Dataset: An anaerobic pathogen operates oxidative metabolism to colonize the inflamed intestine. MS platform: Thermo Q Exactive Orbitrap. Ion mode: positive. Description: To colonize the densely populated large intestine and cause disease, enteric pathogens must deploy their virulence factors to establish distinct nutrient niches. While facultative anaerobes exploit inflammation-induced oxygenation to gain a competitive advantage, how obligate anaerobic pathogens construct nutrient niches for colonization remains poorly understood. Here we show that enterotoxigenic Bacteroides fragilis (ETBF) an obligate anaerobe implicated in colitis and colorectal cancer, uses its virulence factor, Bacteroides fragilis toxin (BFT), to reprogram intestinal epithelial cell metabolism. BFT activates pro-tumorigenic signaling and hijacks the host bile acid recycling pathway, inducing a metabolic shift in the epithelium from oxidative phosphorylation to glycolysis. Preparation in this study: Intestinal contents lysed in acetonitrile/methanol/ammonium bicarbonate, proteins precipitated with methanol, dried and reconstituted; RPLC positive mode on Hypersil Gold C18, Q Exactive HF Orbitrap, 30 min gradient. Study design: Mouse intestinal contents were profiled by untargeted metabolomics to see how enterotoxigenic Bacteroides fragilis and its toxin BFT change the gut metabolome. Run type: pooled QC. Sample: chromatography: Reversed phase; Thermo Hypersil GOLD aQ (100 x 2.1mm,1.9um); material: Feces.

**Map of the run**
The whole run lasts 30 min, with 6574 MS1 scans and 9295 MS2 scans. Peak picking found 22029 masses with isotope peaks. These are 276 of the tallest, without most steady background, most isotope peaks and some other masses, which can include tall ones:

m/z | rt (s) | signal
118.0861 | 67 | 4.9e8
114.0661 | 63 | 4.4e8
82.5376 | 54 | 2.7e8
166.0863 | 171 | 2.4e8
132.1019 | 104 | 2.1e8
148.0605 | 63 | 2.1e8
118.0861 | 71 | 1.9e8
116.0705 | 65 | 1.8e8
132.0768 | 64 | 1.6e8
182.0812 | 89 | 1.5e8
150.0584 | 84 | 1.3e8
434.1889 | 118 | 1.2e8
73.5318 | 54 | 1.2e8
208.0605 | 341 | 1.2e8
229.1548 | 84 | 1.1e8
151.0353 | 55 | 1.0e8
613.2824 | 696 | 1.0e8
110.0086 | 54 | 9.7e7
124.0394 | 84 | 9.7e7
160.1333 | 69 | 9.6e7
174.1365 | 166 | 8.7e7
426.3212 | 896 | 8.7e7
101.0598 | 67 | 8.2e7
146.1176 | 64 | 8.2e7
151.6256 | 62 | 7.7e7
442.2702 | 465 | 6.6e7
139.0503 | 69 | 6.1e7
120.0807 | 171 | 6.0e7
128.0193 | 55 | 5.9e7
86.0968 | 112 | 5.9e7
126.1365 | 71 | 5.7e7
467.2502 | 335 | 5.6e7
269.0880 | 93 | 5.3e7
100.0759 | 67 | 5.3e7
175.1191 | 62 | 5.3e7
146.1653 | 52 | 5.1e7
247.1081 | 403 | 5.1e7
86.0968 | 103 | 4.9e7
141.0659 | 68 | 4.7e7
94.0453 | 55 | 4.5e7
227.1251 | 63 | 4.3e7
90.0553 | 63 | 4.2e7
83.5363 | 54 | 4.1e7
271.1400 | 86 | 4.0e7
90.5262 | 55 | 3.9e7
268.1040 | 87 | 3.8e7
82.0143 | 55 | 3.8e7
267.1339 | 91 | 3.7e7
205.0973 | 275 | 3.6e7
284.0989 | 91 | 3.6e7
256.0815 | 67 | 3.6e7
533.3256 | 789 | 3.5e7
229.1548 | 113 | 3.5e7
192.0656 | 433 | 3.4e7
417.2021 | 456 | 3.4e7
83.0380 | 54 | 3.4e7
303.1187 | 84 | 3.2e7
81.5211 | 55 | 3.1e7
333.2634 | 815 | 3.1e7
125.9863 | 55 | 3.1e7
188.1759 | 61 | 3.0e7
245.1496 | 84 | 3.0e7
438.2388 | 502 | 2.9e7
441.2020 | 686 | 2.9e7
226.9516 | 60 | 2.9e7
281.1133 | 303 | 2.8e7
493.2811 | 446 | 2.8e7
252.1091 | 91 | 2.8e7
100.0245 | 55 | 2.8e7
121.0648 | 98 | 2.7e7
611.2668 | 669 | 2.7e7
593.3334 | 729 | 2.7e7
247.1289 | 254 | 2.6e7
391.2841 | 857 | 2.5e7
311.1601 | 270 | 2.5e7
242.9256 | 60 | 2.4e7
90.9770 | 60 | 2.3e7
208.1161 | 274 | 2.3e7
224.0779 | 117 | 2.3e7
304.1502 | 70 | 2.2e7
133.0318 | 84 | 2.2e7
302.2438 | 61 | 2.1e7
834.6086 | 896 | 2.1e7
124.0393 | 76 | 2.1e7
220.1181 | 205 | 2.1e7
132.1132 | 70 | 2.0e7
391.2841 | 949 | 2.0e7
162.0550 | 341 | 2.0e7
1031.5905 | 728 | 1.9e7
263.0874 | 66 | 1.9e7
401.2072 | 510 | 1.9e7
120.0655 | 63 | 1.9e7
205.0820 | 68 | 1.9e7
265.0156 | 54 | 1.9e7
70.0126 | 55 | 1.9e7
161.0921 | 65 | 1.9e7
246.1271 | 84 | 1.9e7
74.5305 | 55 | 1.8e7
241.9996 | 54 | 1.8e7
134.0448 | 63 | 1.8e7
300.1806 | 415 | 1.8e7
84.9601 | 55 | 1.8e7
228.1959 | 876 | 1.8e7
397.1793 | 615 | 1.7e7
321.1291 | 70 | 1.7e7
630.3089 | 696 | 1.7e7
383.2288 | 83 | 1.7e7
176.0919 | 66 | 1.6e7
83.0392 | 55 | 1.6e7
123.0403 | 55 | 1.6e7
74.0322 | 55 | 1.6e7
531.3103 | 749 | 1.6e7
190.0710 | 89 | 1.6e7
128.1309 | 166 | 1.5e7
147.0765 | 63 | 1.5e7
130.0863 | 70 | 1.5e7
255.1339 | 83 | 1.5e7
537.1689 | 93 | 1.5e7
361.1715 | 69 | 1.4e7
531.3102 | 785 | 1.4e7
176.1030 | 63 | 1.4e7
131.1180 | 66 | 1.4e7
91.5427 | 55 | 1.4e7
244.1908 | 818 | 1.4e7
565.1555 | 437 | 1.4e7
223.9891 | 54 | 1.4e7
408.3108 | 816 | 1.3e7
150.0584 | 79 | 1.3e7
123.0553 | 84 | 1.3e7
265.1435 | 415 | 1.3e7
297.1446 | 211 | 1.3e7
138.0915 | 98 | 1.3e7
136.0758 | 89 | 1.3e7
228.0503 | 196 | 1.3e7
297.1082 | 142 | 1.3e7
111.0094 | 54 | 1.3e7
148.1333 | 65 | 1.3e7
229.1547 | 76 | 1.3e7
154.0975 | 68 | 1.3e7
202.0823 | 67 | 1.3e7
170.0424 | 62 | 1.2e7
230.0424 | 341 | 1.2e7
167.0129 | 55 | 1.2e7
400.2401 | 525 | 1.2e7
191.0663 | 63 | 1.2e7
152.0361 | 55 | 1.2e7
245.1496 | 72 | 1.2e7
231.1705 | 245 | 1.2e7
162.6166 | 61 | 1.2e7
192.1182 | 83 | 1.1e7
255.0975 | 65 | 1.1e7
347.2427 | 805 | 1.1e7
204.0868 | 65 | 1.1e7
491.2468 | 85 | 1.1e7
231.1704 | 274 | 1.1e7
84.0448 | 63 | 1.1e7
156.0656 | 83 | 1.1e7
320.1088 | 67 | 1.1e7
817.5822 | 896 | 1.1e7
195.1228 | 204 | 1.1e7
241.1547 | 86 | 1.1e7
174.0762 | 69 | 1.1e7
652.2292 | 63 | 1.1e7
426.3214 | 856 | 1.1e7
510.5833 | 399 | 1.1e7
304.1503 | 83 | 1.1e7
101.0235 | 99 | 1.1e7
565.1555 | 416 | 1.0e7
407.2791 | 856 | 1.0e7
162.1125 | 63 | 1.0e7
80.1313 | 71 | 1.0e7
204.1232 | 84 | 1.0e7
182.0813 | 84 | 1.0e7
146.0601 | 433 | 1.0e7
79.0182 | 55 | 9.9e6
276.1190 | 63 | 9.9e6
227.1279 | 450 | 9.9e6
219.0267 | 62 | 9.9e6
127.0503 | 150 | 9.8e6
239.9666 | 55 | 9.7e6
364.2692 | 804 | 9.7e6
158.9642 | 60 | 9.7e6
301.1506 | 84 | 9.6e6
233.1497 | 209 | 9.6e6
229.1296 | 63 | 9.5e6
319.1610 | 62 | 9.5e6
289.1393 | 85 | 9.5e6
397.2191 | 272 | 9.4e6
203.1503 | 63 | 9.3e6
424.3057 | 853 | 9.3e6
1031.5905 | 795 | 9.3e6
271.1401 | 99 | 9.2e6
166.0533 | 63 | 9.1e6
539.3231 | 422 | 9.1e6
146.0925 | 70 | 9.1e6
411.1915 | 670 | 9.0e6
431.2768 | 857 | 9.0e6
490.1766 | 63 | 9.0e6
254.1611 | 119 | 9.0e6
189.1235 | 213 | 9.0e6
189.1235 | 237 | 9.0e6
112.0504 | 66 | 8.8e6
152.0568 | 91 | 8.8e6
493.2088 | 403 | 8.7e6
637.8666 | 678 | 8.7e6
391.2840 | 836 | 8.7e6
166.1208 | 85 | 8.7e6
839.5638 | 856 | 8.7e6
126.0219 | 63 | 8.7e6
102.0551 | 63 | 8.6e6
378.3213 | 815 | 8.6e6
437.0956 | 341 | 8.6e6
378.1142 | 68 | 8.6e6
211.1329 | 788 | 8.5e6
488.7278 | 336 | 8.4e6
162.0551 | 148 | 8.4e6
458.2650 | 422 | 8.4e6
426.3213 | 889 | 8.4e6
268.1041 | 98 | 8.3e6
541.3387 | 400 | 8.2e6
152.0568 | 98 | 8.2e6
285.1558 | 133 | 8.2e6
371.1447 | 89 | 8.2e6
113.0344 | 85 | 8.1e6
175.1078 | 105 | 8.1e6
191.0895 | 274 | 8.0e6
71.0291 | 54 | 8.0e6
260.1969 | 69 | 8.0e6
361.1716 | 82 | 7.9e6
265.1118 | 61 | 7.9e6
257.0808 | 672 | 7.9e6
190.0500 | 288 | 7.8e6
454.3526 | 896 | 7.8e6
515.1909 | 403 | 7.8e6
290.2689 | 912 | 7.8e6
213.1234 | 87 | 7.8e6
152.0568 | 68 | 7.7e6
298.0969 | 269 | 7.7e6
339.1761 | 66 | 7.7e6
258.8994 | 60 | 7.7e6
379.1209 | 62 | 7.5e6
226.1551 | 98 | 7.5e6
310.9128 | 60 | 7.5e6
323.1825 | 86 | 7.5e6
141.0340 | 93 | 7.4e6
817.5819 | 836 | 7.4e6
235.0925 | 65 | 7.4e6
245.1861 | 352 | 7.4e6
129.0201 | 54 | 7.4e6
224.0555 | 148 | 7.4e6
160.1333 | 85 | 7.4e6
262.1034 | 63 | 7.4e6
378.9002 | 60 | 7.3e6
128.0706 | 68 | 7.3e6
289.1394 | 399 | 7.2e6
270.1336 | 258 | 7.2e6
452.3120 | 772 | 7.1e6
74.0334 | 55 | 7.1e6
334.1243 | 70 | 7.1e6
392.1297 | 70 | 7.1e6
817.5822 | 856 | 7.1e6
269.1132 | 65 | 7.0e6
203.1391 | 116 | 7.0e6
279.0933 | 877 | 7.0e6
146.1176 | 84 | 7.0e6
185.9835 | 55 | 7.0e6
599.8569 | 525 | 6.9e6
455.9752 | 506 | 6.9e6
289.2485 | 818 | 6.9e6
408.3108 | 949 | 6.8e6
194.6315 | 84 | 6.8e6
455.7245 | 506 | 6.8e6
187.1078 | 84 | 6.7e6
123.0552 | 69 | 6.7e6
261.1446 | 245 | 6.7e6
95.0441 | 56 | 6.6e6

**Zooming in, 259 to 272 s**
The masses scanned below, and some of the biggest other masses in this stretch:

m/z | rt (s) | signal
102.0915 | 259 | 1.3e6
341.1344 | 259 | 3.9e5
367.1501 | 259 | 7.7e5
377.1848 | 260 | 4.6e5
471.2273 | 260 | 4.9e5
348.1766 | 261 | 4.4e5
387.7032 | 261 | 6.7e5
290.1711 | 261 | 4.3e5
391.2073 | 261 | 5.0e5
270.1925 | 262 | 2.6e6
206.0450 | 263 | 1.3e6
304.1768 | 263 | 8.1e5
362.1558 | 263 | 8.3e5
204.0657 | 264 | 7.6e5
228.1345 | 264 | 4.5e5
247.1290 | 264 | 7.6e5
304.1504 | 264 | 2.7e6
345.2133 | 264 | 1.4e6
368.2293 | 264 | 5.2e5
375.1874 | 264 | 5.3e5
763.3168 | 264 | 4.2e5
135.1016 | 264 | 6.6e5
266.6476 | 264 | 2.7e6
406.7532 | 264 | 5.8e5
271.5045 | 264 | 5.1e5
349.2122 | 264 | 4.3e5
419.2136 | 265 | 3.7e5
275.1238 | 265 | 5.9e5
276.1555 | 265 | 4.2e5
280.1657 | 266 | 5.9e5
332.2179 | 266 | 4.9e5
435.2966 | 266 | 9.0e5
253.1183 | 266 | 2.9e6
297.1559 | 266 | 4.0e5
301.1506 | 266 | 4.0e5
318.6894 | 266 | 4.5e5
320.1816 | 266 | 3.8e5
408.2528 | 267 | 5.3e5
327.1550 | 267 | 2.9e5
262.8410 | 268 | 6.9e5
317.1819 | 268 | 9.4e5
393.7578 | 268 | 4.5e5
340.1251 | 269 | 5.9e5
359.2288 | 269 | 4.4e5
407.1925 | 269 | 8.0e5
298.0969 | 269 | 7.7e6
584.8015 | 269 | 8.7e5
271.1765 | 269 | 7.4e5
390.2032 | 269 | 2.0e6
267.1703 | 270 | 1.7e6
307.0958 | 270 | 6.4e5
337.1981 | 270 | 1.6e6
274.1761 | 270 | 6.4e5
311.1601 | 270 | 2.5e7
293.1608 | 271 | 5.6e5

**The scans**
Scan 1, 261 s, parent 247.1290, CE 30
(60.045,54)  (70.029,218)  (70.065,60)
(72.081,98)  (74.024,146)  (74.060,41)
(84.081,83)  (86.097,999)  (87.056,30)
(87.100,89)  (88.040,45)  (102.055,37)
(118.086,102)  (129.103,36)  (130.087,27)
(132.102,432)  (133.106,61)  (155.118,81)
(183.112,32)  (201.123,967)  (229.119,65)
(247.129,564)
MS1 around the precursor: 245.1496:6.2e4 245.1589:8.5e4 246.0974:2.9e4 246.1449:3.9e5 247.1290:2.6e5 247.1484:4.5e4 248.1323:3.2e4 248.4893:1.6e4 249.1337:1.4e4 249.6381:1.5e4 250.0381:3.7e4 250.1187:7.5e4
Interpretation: Likely formula C10H18N2O5 ([M+H]+, ion C10H19N2O5+).
Assigned peaks: 60.045: C2H6NO+; 70.029: C3H4NO+; 70.065: C4H8N+; 72.081: C4H10N+; 74.024: C2H4NO2+; 74.060: C3H8NO+; 84.081: C5H10N+; 86.097: C5H12N+; 88.040: C3H6NO2+; 118.086: C5H12NO2+; 132.102: C6H14NO2+; 155.118: C8H15N2O+; 201.123: C9H17N2O3+; 229.119: C10H17N2O4+; 247.129: precursor
Candidates for C10H18N2O5 [M+H]+, with the chance of each: beta-Aspartylleucine, CC(C)CC(NC(=O)CC(N)C(=O)O)C(=O)O: 0.43; Asp-Ile, CCC(C)C(NC(=O)C(N)CC(=O)O)C(=O)O: 0.03; other: 0.54

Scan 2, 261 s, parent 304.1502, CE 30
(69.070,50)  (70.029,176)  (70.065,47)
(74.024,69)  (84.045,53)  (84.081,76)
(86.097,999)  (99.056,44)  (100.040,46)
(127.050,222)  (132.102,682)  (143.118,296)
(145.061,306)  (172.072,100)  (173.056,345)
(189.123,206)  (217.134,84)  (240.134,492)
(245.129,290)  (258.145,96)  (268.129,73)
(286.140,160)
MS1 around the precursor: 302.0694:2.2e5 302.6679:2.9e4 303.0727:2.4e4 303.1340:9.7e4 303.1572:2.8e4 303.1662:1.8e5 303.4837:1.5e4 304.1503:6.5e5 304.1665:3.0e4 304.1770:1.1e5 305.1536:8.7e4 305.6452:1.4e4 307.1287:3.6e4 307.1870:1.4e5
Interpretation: Likely formula C12H21N3O6 ([M+H]+, ion C12H22N3O6+). Class: Polypeptides.
Assigned peaks: 69.070: C5H9+; 70.029: C3H4NO+; 70.065: C4H8N+; 74.024: C2H4NO2+; 84.045: C4H6NO+; 84.081: C5H10N+; 86.097: C5H12N+; 99.056: C4H7N2O+; 100.040: C4H6NO2+; 127.050: C5H7N2O2+; 132.102: C6H14NO2+; 143.118: C7H15N2O+; 145.061: C5H9N2O3+; 172.072: C6H10N3O3+; 173.056: C6H9N2O4+; 189.123: C8H17N2O3+; 240.134: C11H18N3O3+; 258.145: C11H20N3O4+; 268.129: C12H18N3O4+; 286.140: C12H20N3O5+
Candidates for C12H21N3O6 [M+H]+, with the chance of each: Asp-Gly-Leu, CC(C)CC(NC(=O)CNC(=O)C(N)CC(=O)O)C(=O)O: 0.16; Asp-Gly-Ile, CCC(C)C(NC(=O)CNC(=O)C(N)CC(=O)O)C(=O)O: 0.09; other: 0.75

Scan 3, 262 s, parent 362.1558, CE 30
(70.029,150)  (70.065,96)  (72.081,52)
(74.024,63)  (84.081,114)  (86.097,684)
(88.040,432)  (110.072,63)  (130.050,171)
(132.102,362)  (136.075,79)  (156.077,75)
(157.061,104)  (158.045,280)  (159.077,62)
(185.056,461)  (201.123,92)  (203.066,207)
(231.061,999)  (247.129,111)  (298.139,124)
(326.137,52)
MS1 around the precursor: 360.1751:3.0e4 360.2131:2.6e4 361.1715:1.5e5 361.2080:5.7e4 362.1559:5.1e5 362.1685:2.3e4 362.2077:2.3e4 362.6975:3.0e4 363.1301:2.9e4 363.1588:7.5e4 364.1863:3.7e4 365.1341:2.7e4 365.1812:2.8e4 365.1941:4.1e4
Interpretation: Likely formula C14H23N3O8 ([M+H]+, ion C14H24N3O8+).
Assigned peaks: 70.029: C3H4NO+; 70.065: C4H8N+; 72.081: C4H10N+; 74.024: C2H4NO2+; 84.081: C5H10N+; 86.097: C5H12N+; 88.040: C3H6NO2+; 110.072: C5H8N3+; 130.050: C5H8NO3+; 132.102: C6H14NO2+; 136.075: C8H10NO+; 156.077: C6H10N3O2+; 157.061: C6H9N2O3+; 158.045: C6H8NO4+; 159.077: C6H11N2O3+; 185.056: C7H9N2O4+; 201.123: C9H17N2O3+; 203.066: C7H11N2O5+; 231.061: C8H11N2O6+; 247.129: C10H19N2O5+; 298.139: C13H20N3O5+
Candidates for C14H23N3O8 [M+H]+, with the chance of each: Asp-Asp-Ile, CCC(C)C(NC(=O)C(CC(=O)O)NC(=O)C(N)CC(=O)O)C(=O)O: 0.12; Asp-Asp-Leu, CC(C)CC(NC(=O)C(CC(=O)O)NC(=O)C(N)CC(=O)O)C(=O)O: 0.11; other: 0.77

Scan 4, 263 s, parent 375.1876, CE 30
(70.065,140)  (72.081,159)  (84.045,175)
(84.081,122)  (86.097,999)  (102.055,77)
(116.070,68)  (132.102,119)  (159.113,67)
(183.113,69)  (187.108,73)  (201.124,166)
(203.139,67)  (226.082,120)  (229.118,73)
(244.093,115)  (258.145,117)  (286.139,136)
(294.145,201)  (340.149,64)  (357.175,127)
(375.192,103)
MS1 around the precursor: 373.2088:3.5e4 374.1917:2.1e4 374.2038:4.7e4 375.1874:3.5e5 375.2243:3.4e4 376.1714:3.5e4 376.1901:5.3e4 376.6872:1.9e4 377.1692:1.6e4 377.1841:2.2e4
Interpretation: Likely formula C15H26N4O7 ([M+H]+, ion C15H27N4O7+).
Assigned peaks: 70.065: C4H8N+; 72.081: C4H10N+; 84.045: C4H6NO+; 84.081: C5H10N+; 86.097: C5H12N+; 102.055: C4H8NO2+; 116.070: C5H10NO2+; 132.102: C6H14NO2+; 159.113: C7H15N2O2+; 183.113: C9H15N2O2+; 187.108: C8H15N2O3+; 201.124: C9H17N2O3+; 203.139: C9H19N2O3+; 226.082: C9H12N3O4+; 229.118: C10H17N2O4+; 244.093: C9H14N3O5+; 258.145: C11H20N3O4+; 286.139: C12H20N3O5+; 294.145: C14H20N3O4+; 375.192: precursor

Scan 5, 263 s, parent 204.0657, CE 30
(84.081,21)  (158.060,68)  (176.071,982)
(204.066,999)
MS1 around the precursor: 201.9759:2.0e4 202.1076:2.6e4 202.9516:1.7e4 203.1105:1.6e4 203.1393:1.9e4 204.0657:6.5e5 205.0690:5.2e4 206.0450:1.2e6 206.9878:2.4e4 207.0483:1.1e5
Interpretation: Likely formula C11H9NO3 ([M+H]+, ion C11H10NO3+). Class: Quinolines and derivatives.
Assigned peaks: 158.060: C10H8NO+; 176.071: C10H10NO2+; 204.066: precursor

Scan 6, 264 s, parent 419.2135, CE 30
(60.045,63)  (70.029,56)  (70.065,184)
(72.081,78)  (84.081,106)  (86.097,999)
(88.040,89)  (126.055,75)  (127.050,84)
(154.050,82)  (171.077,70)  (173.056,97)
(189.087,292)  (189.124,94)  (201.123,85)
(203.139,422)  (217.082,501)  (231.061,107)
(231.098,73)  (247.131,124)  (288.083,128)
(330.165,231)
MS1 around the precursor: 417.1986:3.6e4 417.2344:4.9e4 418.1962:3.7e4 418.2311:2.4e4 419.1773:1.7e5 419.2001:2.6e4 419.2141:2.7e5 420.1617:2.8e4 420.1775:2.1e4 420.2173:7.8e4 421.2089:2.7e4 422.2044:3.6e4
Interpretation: Likely formula C17H30N4O8 ([M+H]+, ion C17H31N4O8+).
Assigned peaks: 60.045: C2H6NO+; 70.029: C3H4NO+; 70.065: C4H8N+; 72.081: C4H10N+; 84.081: C5H10N+; 86.097: C5H12N+; 88.040: C3H6NO2+; 126.055: C6H8NO2+; 127.050: C5H7N2O2+; 154.050: C7H8NO3+; 171.077: C7H11N2O3+; 173.056: C6H9N2O4+; 189.087: C7H13N2O4+; 189.124: C8H17N2O3+; 201.123: C9H17N2O3+; 203.139: C9H19N2O3+; 217.082: C8H13N2O5+; 231.061: C8H11N2O6+; 231.098: C9H15N2O5+; 288.083: C10H14N3O7+

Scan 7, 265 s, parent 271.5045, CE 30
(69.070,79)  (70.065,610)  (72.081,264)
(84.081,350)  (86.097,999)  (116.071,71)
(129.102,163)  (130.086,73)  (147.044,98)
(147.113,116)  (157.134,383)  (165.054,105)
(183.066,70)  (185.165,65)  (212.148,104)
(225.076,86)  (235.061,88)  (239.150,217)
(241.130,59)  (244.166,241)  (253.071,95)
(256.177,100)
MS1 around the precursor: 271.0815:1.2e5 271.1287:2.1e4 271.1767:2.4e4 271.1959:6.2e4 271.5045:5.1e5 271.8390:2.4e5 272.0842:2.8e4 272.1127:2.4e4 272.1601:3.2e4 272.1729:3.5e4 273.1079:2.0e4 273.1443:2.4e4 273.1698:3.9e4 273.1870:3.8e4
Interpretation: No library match. No confident formula. Low-mass fragments fit 70.065 C4H8N+, 69.070 C5H9+. Often a marker: 70.065 (proline immonium); isomers are possible. The spectrum may be mixed.

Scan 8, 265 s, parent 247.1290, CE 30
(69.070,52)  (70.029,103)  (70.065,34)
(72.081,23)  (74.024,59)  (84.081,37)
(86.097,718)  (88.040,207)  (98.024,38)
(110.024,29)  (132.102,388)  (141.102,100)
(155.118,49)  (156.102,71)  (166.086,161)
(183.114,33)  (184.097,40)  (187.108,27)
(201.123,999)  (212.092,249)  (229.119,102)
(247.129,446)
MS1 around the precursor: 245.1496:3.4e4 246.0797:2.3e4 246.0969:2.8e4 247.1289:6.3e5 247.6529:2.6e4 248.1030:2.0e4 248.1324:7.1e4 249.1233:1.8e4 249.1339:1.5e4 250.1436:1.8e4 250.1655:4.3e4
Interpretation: The ion is C10H19N2O5+.
Assigned peaks: 69.070: C5H9+; 70.029: C3H4NO+; 74.024: C2H4NO2+; 86.097: C5H12N+; 88.040: C3H6NO2+; 132.102: C6H14NO2+; 141.102: C7H13N2O+; 155.118: C8H15N2O+; 156.102: C8H14NO2+; 166.086: C9H12NO2+; 201.123: C9H17N2O3+; 212.092: C10H14NO4+; 229.119: C10H17N2O4+; 247.129: precursor

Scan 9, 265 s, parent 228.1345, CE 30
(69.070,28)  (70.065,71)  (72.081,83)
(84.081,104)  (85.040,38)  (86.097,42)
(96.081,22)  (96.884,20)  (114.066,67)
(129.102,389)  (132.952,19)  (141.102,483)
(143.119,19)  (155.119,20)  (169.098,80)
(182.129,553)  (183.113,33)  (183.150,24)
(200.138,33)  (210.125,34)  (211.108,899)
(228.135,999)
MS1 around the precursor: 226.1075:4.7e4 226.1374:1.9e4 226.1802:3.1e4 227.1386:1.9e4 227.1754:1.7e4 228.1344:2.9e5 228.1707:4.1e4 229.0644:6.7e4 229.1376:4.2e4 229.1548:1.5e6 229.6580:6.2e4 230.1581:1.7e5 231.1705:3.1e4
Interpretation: Best ion formula, uncertain: C10H18N3O3+. Class: Carboxylic acids and derivatives.
Assigned peaks: 70.065: C4H8N+; 72.081: C4H10N+; 84.081: C5H10N+; 85.040: C3H5N2O+; 86.097: C5H12N+; 114.066: C4H8N3O+; 129.102: C6H13N2O+; 141.102: C7H13N2O+; 169.098: C8H13N2O2+; 182.129: C9H16N3O+; 211.108: C10H15N2O3+; 228.135: precursor

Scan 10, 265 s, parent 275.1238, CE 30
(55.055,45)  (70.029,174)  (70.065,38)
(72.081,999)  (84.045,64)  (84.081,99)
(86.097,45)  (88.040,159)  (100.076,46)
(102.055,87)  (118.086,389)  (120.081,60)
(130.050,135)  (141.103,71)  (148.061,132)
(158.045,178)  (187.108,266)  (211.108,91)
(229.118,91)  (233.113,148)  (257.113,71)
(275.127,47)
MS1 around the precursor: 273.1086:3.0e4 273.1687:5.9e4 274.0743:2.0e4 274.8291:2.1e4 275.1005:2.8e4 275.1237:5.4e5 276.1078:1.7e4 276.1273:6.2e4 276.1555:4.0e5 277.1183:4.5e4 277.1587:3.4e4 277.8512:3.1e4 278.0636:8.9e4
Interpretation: Likely formula C11H18N2O6 ([M+H]+, ion C11H19N2O6+). Class: Carboxylic acids and derivatives.
Assigned peaks: 55.055: C4H7+; 70.029: C3H4NO+; 72.081: C4H10N+; 84.045: C4H6NO+; 84.081: C5H10N+; 86.097: C5H12N+; 88.040: C3H6NO2+; 100.076: C5H10NO+; 102.055: C4H8NO2+; 118.086: C5H12NO2+; 120.081: C8H10N+; 130.050: C5H8NO3+; 141.103: C7H13N2O+; 148.061: C5H10NO4+; 158.045: C6H8NO4+; 187.108: C8H15N2O3+; 211.108: C10H15N2O3+; 229.118: C10H17N2O4+; 233.113: C9H17N2O5+; 257.113: C11H17N2O5+; 275.127: precursor

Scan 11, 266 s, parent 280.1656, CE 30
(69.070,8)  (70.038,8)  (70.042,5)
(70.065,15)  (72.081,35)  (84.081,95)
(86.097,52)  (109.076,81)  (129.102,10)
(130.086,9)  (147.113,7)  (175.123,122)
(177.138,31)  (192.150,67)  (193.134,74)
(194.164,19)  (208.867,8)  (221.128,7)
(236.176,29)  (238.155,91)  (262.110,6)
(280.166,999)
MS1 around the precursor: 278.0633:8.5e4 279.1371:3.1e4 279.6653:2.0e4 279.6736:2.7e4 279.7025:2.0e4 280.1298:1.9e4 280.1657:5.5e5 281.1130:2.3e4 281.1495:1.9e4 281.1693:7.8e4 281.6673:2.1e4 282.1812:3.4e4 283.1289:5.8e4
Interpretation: Likely formula C14H21N3O3 ([M+H]+, ion C14H22N3O3+).
Assigned peaks: 69.070: C5H9+; 70.065: C4H8N+; 72.081: C4H10N+; 84.081: C5H10N+; 86.097: C5H12N+; 109.076: C6H9N2+; 129.102: C6H13N2O+; 130.086: C6H12NO2+; 147.113: C6H15N2O2+; 175.123: C11H15N2+; 177.138: C11H17N2+; 192.150: C11H18N3+; 193.134: C11H17N2O+; 221.128: C12H17N2O2+; 236.176: C13H22N3O+; 238.155: C12H20N3O2+; 280.166: precursor

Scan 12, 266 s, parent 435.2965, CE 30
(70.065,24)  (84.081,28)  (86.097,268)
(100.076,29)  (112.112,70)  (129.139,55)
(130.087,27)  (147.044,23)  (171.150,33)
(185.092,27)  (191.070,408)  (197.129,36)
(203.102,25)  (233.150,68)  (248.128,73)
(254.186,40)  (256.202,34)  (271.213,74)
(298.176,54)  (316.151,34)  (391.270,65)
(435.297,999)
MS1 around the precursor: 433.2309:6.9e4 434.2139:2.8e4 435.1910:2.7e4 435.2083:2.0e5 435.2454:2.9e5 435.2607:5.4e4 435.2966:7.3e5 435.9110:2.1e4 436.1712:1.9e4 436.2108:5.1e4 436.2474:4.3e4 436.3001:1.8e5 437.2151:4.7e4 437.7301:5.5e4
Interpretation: Best ion formula, uncertain: C23H39N4O4+.
Assigned peaks: 70.065: C4H8N+; 84.081: C5H10N+; 86.097: C5H12N+; 100.076: C5H10NO+; 112.112: C7H14N+; 129.139: C7H17N2+; 130.087: C6H12NO2+; 147.044: C9H7O2+; 171.150: C9H19N2O+; 185.092: C8H13N2O3+; 191.070: C11H11O3+; 197.129: C10H17N2O2+; 203.102: C8H15N2O4+; 233.150: C10H21N2O4+; 248.128: C14H18NO3+; 254.186: C13H24N3O2+; 256.202: C13H26N3O2+; 271.213: C13H27N4O2+; 298.176: C14H24N3O4+; 391.270: C21H35N4O3+; 435.297: precursor

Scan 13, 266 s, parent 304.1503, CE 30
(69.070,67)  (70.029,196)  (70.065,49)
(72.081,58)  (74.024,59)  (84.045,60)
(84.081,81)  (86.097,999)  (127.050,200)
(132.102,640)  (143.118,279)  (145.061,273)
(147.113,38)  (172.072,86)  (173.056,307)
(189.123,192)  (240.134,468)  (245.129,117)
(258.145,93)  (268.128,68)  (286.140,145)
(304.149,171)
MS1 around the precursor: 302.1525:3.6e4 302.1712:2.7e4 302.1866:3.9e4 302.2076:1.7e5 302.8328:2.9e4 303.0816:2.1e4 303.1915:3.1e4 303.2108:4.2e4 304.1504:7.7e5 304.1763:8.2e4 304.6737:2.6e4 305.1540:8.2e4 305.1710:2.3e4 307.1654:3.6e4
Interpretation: Likely formula C12H21N3O6 ([M+H]+, ion C12H22N3O6+). Class: Polypeptides.
Assigned peaks: 69.070: C5H9+; 70.029: C3H4NO+; 70.065: C4H8N+; 72.081: C4H10N+; 74.024: C2H4NO2+; 84.045: C4H6NO+; 84.081: C5H10N+; 86.097: C5H12N+; 127.050: C5H7N2O2+; 132.102: C6H14NO2+; 143.118: C7H15N2O+; 145.061: C5H9N2O3+; 172.072: C6H10N3O3+; 173.056: C6H9N2O4+; 189.123: C8H17N2O3+; 240.134: C11H18N3O3+; 258.145: C11H20N3O4+; 286.140: C12H20N3O5+; 304.149: precursor
Candidates for C12H21N3O6 [M+H]+, with the chance of each: Asp-Gly-Leu, CC(C)CC(NC(=O)CNC(=O)C(N)CC(=O)O)C(=O)O: 0.16; Asp-Gly-Ile, CCC(C)C(NC(=O)CNC(=O)C(N)CC(=O)O)C(=O)O: 0.09; other: 0.75

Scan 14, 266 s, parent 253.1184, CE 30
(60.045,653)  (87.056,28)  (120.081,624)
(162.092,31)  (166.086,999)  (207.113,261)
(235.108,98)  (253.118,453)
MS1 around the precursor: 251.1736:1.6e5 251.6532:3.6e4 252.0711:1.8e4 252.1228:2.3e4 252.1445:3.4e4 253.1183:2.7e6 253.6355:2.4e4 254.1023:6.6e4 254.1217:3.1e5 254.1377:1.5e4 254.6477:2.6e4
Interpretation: C12H16N2O4, [M+H]+: Ser-phe or an isomer (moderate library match). c1cccc(CC(NC(=O)C(N)CO)C(=O)O)c1. Belongs to Organic acids and derivatives / Carboxylic acids and derivatives.
Assigned peaks: 60.045: C2H6NO+; 87.056: C3H7N2O+; 120.081: C8H10N+; 162.092: C10H12NO+; 166.086: C9H12NO2+; 207.113: C11H15N2O2+; 235.108: C12H15N2O3+; 253.118: precursor

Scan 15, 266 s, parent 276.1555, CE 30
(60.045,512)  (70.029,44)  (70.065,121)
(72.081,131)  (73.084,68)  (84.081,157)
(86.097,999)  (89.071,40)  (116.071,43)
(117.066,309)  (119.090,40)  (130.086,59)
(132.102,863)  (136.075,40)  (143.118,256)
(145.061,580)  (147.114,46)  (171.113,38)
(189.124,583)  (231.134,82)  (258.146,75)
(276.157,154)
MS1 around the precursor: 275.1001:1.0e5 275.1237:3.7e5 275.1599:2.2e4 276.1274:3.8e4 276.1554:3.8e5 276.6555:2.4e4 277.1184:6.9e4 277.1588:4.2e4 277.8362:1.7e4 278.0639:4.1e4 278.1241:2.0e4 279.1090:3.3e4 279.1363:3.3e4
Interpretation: Likely formula C11H21N3O5 ([M+H]+, ion C11H22N3O5+). Class: Carboxylic acids and derivatives.
Assigned peaks: 60.045: C2H6NO+; 70.029: C3H4NO+; 70.065: C4H8N+; 72.081: C4H10N+; 84.081: C5H10N+; 86.097: C5H12N+; 89.071: C3H9N2O+; 116.071: C5H10NO2+; 117.066: C4H9N2O2+; 130.086: C6H12NO2+; 132.102: C6H14NO2+; 136.075: C8H10NO+; 143.118: C7H15N2O+; 145.061: C5H9N2O3+; 147.114: C6H15N2O2+; 189.124: C8H17N2O3+; 231.134: C10H19N2O4+; 258.146: C11H20N3O4+; 276.157: precursor
Candidates for C11H21N3O5 [M+H]+, with the chance of each: Ser-Gly-Leu, CC(C)CC(NC(=O)CNC(=O)C(N)CO)C(=O)O: 0.45; Ser-Gly-Ile, CCC(C)C(NC(=O)CNC(=O)C(N)CO)C(=O)O: 0.05; other: 0.50

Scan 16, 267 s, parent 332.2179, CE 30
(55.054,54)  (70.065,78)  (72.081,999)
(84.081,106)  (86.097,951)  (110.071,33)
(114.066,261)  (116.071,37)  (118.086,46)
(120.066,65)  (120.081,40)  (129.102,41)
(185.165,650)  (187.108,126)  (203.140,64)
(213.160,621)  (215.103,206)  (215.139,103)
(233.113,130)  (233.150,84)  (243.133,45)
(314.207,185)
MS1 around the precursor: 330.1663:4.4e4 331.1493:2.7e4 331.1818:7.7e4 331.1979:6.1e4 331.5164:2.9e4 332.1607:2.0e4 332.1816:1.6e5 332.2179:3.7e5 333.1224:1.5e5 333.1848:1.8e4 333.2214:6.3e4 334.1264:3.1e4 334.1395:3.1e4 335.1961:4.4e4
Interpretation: Likely formula C15H29N3O5 ([M+H]+, ion C15H30N3O5+).
Assigned peaks: 55.054: C4H7+; 70.065: C4H8N+; 72.081: C4H10N+; 84.081: C5H10N+; 86.097: C5H12N+; 114.066: C4H8N3O+; 118.086: C5H12NO2+; 120.066: C4H10NO3+; 129.102: C6H13N2O+; 185.165: C10H21N2O+; 187.108: C8H15N2O3+; 203.140: C9H19N2O3+; 213.160: C11H21N2O2+; 215.103: C9H15N2O4+; 215.139: C10H19N2O3+; 233.113: C9H17N2O5+; 233.150: C10H21N2O4+; 243.133: C11H19N2O4+; 314.207: C15H28N3O4+
Candidates for C15H29N3O5 [M+H]+, with the chance of each: Leu-Val-Thr, CC(C)CC(N)C(=O)NC(C(=O)NC(C(=O)O)C(C)O)C(C)C: 0.08; Ile-Val-Thr, CCC(C)C(N)C(=O)NC(C(=O)NC(C(=O)O)C(C)O)C(C)C: 0.03; other: 0.89

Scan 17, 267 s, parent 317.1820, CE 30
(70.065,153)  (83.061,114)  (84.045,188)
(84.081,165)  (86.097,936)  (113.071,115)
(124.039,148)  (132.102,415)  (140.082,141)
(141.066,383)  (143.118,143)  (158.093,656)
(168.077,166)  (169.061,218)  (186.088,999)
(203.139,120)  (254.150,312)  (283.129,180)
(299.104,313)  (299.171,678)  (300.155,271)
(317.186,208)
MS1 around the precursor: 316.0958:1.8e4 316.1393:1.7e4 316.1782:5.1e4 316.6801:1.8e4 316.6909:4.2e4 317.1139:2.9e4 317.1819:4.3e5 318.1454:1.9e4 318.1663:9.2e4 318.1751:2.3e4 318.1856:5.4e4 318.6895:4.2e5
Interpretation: Likely formula C13H24N4O5 ([M+H]+, ion C13H25N4O5+).
Assigned peaks: 70.065: C4H8N+; 83.061: C4H7N2+; 84.045: C4H6NO+; 84.081: C5H10N+; 86.097: C5H12N+; 113.071: C5H9N2O+; 124.039: C6H6NO2+; 132.102: C6H14NO2+; 140.082: C6H10N3O+; 141.066: C6H9N2O2+; 143.118: C7H15N2O+; 158.093: C6H12N3O2+; 168.077: C7H10N3O2+; 169.061: C7H9N2O3+; 186.088: C7H12N3O3+; 203.139: C9H19N2O3+; 254.150: C12H20N3O3+; 299.171: C13H23N4O4+; 300.155: C13H22N3O5+; 317.186: precursor

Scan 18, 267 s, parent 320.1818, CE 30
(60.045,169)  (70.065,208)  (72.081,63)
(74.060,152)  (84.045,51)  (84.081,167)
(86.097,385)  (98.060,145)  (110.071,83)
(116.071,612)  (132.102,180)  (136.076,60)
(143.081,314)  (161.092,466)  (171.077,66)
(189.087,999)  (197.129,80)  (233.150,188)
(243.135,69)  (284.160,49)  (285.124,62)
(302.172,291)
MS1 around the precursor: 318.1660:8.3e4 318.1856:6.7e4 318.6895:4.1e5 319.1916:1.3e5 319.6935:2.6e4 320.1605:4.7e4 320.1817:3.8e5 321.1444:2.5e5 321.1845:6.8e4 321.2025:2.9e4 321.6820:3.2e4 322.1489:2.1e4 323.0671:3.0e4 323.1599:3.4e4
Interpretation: Likely formula C13H25N3O6 ([M+H]+, ion C13H26N3O6+). Class: Carboxylic acids and derivatives.
Assigned peaks: 60.045: C2H6NO+; 70.065: C4H8N+; 72.081: C4H10N+; 74.060: C3H8NO+; 84.045: C4H6NO+; 84.081: C5H10N+; 86.097: C5H12N+; 98.060: C5H8NO+; 110.071: C5H8N3+; 116.071: C5H10NO2+; 132.102: C6H14NO2+; 136.076: C8H10NO+; 143.081: C6H11N2O2+; 161.092: C6H13N2O3+; 171.077: C7H11N2O3+; 189.087: C7H13N2O4+; 197.129: C10H17N2O2+; 233.150: C10H21N2O4+; 284.160: C13H22N3O4+; 302.172: C13H24N3O5+
Candidates for C13H25N3O6 [M+H]+, with the chance of each: Ser-Thr-Ile, CCC(C)C(NC(=O)C(NC(=O)C(N)CO)C(C)O)C(=O)O: 0.11; Ser-Thr-Leu, CC(C)CC(NC(=O)C(NC(=O)C(N)CO)C(C)O)C(=O)O: 0.09; other: 0.80

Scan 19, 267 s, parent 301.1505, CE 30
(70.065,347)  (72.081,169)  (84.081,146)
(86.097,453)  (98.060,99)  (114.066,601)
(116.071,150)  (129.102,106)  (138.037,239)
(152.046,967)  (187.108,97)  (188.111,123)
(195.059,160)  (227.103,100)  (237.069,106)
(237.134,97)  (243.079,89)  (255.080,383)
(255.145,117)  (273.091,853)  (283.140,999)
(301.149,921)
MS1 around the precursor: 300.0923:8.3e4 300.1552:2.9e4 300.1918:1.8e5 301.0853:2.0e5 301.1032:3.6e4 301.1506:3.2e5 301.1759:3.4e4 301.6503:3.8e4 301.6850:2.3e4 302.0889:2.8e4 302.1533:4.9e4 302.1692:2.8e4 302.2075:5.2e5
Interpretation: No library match. No confident formula. Mass differences fit H2O to 283.140. Low-mass fragments fit 152.046 C6H6N3O2+, 129.102 C6H13N2O+, 116.071 C5H10NO2+, 114.066 C4H8N3O+, 98.060 C5H8NO+, 86.097 C5H12N+, 72.081 C4H10N+, 70.065 C4H8N+. Often a marker: 86.097 (leucine or isoleucine immonium), 70.065 (proline immonium); isomers are possible. The spectrum may be mixed.

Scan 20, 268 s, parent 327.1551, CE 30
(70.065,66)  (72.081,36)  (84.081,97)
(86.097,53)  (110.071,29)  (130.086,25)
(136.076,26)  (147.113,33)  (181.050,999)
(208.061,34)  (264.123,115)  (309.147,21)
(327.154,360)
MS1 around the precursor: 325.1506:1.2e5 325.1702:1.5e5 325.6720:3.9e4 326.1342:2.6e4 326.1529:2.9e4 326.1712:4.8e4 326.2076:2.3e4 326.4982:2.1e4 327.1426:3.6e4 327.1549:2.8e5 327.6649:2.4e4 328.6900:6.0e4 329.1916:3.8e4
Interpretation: Likely formula C15H22N2O6 ([M+H]+, ion C15H23N2O6+).
Assigned peaks: 70.065: C4H8N+; 84.081: C5H10N+; 86.097: C5H12N+; 181.050: C9H9O4+; 264.123: C14H18NO4+; 327.154: precursor

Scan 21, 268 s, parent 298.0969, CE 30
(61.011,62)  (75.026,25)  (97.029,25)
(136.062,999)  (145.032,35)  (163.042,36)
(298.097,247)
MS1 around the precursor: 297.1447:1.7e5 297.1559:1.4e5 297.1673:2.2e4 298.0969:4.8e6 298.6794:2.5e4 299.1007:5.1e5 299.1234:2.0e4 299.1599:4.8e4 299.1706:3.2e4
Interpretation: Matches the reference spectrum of 5'-methylthioadenosine. Formula C11H15N5O3S, ion [M+H]+, structure CSCC1OC(n2cnc3c(N)ncnc32)C(O)C1O. No standard was run, so an isomer is possible.
Assigned peaks: 61.011: C2H5S+; 75.026: C3H7S+; 97.029: C5H5O2+; 136.062: C5H6N5+ protonated adenine; 145.032: C6H9O2S+; 163.042: C6H11O3S+ (*C1OC(CSC)C(O)C1O); 298.097: precursor

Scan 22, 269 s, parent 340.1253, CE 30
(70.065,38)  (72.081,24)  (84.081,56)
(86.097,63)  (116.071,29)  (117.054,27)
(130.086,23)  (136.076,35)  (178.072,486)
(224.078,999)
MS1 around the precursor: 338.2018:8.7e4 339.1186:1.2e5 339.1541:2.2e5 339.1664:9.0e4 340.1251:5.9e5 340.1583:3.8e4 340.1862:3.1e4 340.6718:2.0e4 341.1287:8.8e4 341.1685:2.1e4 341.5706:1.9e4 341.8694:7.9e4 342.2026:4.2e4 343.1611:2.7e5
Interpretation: Likely formula C13H17N5O6 ([M+H]+, ion C13H18N5O6+). Class: Purine nucleosides.
Assigned peaks: 84.081: C5H10N+; 86.097: C5H12N+; 178.072: C7H8N5O+; 224.078: C8H10N5O3+
Candidates for C13H17N5O6 [M+H]+, with the chance of each: CC(Nc1nc2c(ncn2C2CC(O)C(CO)O2)c(=O)[nH]1)C(=O)O: 0.18; other: 0.82

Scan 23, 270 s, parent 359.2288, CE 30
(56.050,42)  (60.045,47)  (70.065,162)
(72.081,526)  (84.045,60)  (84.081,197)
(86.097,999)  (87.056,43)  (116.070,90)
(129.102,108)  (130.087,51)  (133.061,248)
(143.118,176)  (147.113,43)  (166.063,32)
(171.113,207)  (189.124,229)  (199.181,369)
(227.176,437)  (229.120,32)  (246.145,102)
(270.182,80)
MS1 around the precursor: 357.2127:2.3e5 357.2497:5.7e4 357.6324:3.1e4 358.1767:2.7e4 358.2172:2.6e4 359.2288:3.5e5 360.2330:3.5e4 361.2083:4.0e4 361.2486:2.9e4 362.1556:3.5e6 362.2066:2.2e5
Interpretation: Likely formula C16H30N4O5 ([M+H]+, ion C16H31N4O5+). Class: Polypeptides.
Assigned peaks: 56.050: C3H6N+; 60.045: C2H6NO+; 70.065: C4H8N+; 72.081: C4H10N+; 84.045: C4H6NO+; 84.081: C5H10N+; 86.097: C5H12N+; 87.056: C3H7N2O+; 116.070: C5H10NO2+; 129.102: C6H13N2O+; 130.087: C6H12NO2+; 133.061: C4H9N2O3+; 143.118: C7H15N2O+; 147.113: C6H15N2O2+; 171.113: C8H15N2O2+; 189.124: C8H17N2O3+; 199.181: C11H23N2O+; 227.176: C12H23N2O2+; 246.145: C10H20N3O4+; 270.182: C13H24N3O3+

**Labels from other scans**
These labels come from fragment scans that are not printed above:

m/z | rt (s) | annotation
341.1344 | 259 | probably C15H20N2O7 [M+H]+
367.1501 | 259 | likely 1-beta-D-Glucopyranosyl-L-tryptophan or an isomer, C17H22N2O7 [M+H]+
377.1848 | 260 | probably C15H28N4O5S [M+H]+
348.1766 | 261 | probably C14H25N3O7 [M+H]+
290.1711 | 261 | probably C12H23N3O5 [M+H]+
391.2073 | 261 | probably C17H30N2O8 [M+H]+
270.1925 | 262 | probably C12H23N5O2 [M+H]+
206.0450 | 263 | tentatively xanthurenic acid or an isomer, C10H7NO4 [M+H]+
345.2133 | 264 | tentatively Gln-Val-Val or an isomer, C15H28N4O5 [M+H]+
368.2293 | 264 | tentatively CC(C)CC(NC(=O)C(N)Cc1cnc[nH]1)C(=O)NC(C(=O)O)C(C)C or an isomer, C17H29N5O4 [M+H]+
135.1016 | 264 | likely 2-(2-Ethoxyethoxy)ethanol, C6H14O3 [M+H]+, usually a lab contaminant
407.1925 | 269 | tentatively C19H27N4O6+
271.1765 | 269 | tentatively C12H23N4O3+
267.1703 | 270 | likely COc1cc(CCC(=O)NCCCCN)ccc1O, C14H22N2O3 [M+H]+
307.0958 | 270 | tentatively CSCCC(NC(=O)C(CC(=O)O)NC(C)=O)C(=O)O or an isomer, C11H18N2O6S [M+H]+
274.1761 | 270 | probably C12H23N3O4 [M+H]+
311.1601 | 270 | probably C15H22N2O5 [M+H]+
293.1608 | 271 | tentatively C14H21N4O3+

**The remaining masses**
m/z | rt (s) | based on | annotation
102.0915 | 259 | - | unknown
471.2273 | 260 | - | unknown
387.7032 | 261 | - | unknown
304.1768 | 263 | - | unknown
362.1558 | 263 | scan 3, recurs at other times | probably C14H23N3O8 [M+H]+ (perhaps background, or a peak's tail)
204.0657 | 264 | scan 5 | probably C11H9NO3 [M+H]+
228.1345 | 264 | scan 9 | tentatively C10H18N3O3+
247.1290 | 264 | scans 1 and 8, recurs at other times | probably C10H18N2O5 [M+H]+ (perhaps background, or a peak's tail)
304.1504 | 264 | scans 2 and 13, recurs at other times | probably C12H21N3O6 [M+H]+ (perhaps background, or a peak's tail)
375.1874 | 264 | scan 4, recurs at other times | probably C15H26N4O7 [M+H]+ (perhaps background, or a peak's tail)
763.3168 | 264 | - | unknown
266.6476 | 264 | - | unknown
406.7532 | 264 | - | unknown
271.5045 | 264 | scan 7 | unknown
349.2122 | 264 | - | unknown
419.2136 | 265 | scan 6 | probably C17H30N4O8 [M+H]+
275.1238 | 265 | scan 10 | probably C11H18N2O6 [M+H]+
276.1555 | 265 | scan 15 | probably C11H21N3O5 [M+H]+
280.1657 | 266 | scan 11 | probably C14H21N3O3 [M+H]+
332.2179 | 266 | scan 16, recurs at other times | probably C15H29N3O5 [M+H]+ (perhaps background, or a peak's tail)
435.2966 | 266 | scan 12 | tentatively C23H39N4O4+
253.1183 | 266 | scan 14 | tentatively Ser-phe or an isomer, C12H16N2O4 [M+H]+
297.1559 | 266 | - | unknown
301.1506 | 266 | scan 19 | unknown
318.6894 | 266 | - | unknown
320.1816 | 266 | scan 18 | probably C13H25N3O6 [M+H]+
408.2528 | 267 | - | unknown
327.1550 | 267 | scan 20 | probably C15H22N2O6 [M+H]+
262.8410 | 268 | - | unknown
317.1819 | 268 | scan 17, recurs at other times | probably C13H24N4O5 [M+H]+ (perhaps background, or a peak's tail)
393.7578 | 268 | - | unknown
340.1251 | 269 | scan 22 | probably C13H17N5O6 [M+H]+
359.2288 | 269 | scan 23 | probably C16H30N4O5 [M+H]+
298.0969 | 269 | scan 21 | putatively 5'-methylthioadenosine, C11H15N5O3S [M+H]+
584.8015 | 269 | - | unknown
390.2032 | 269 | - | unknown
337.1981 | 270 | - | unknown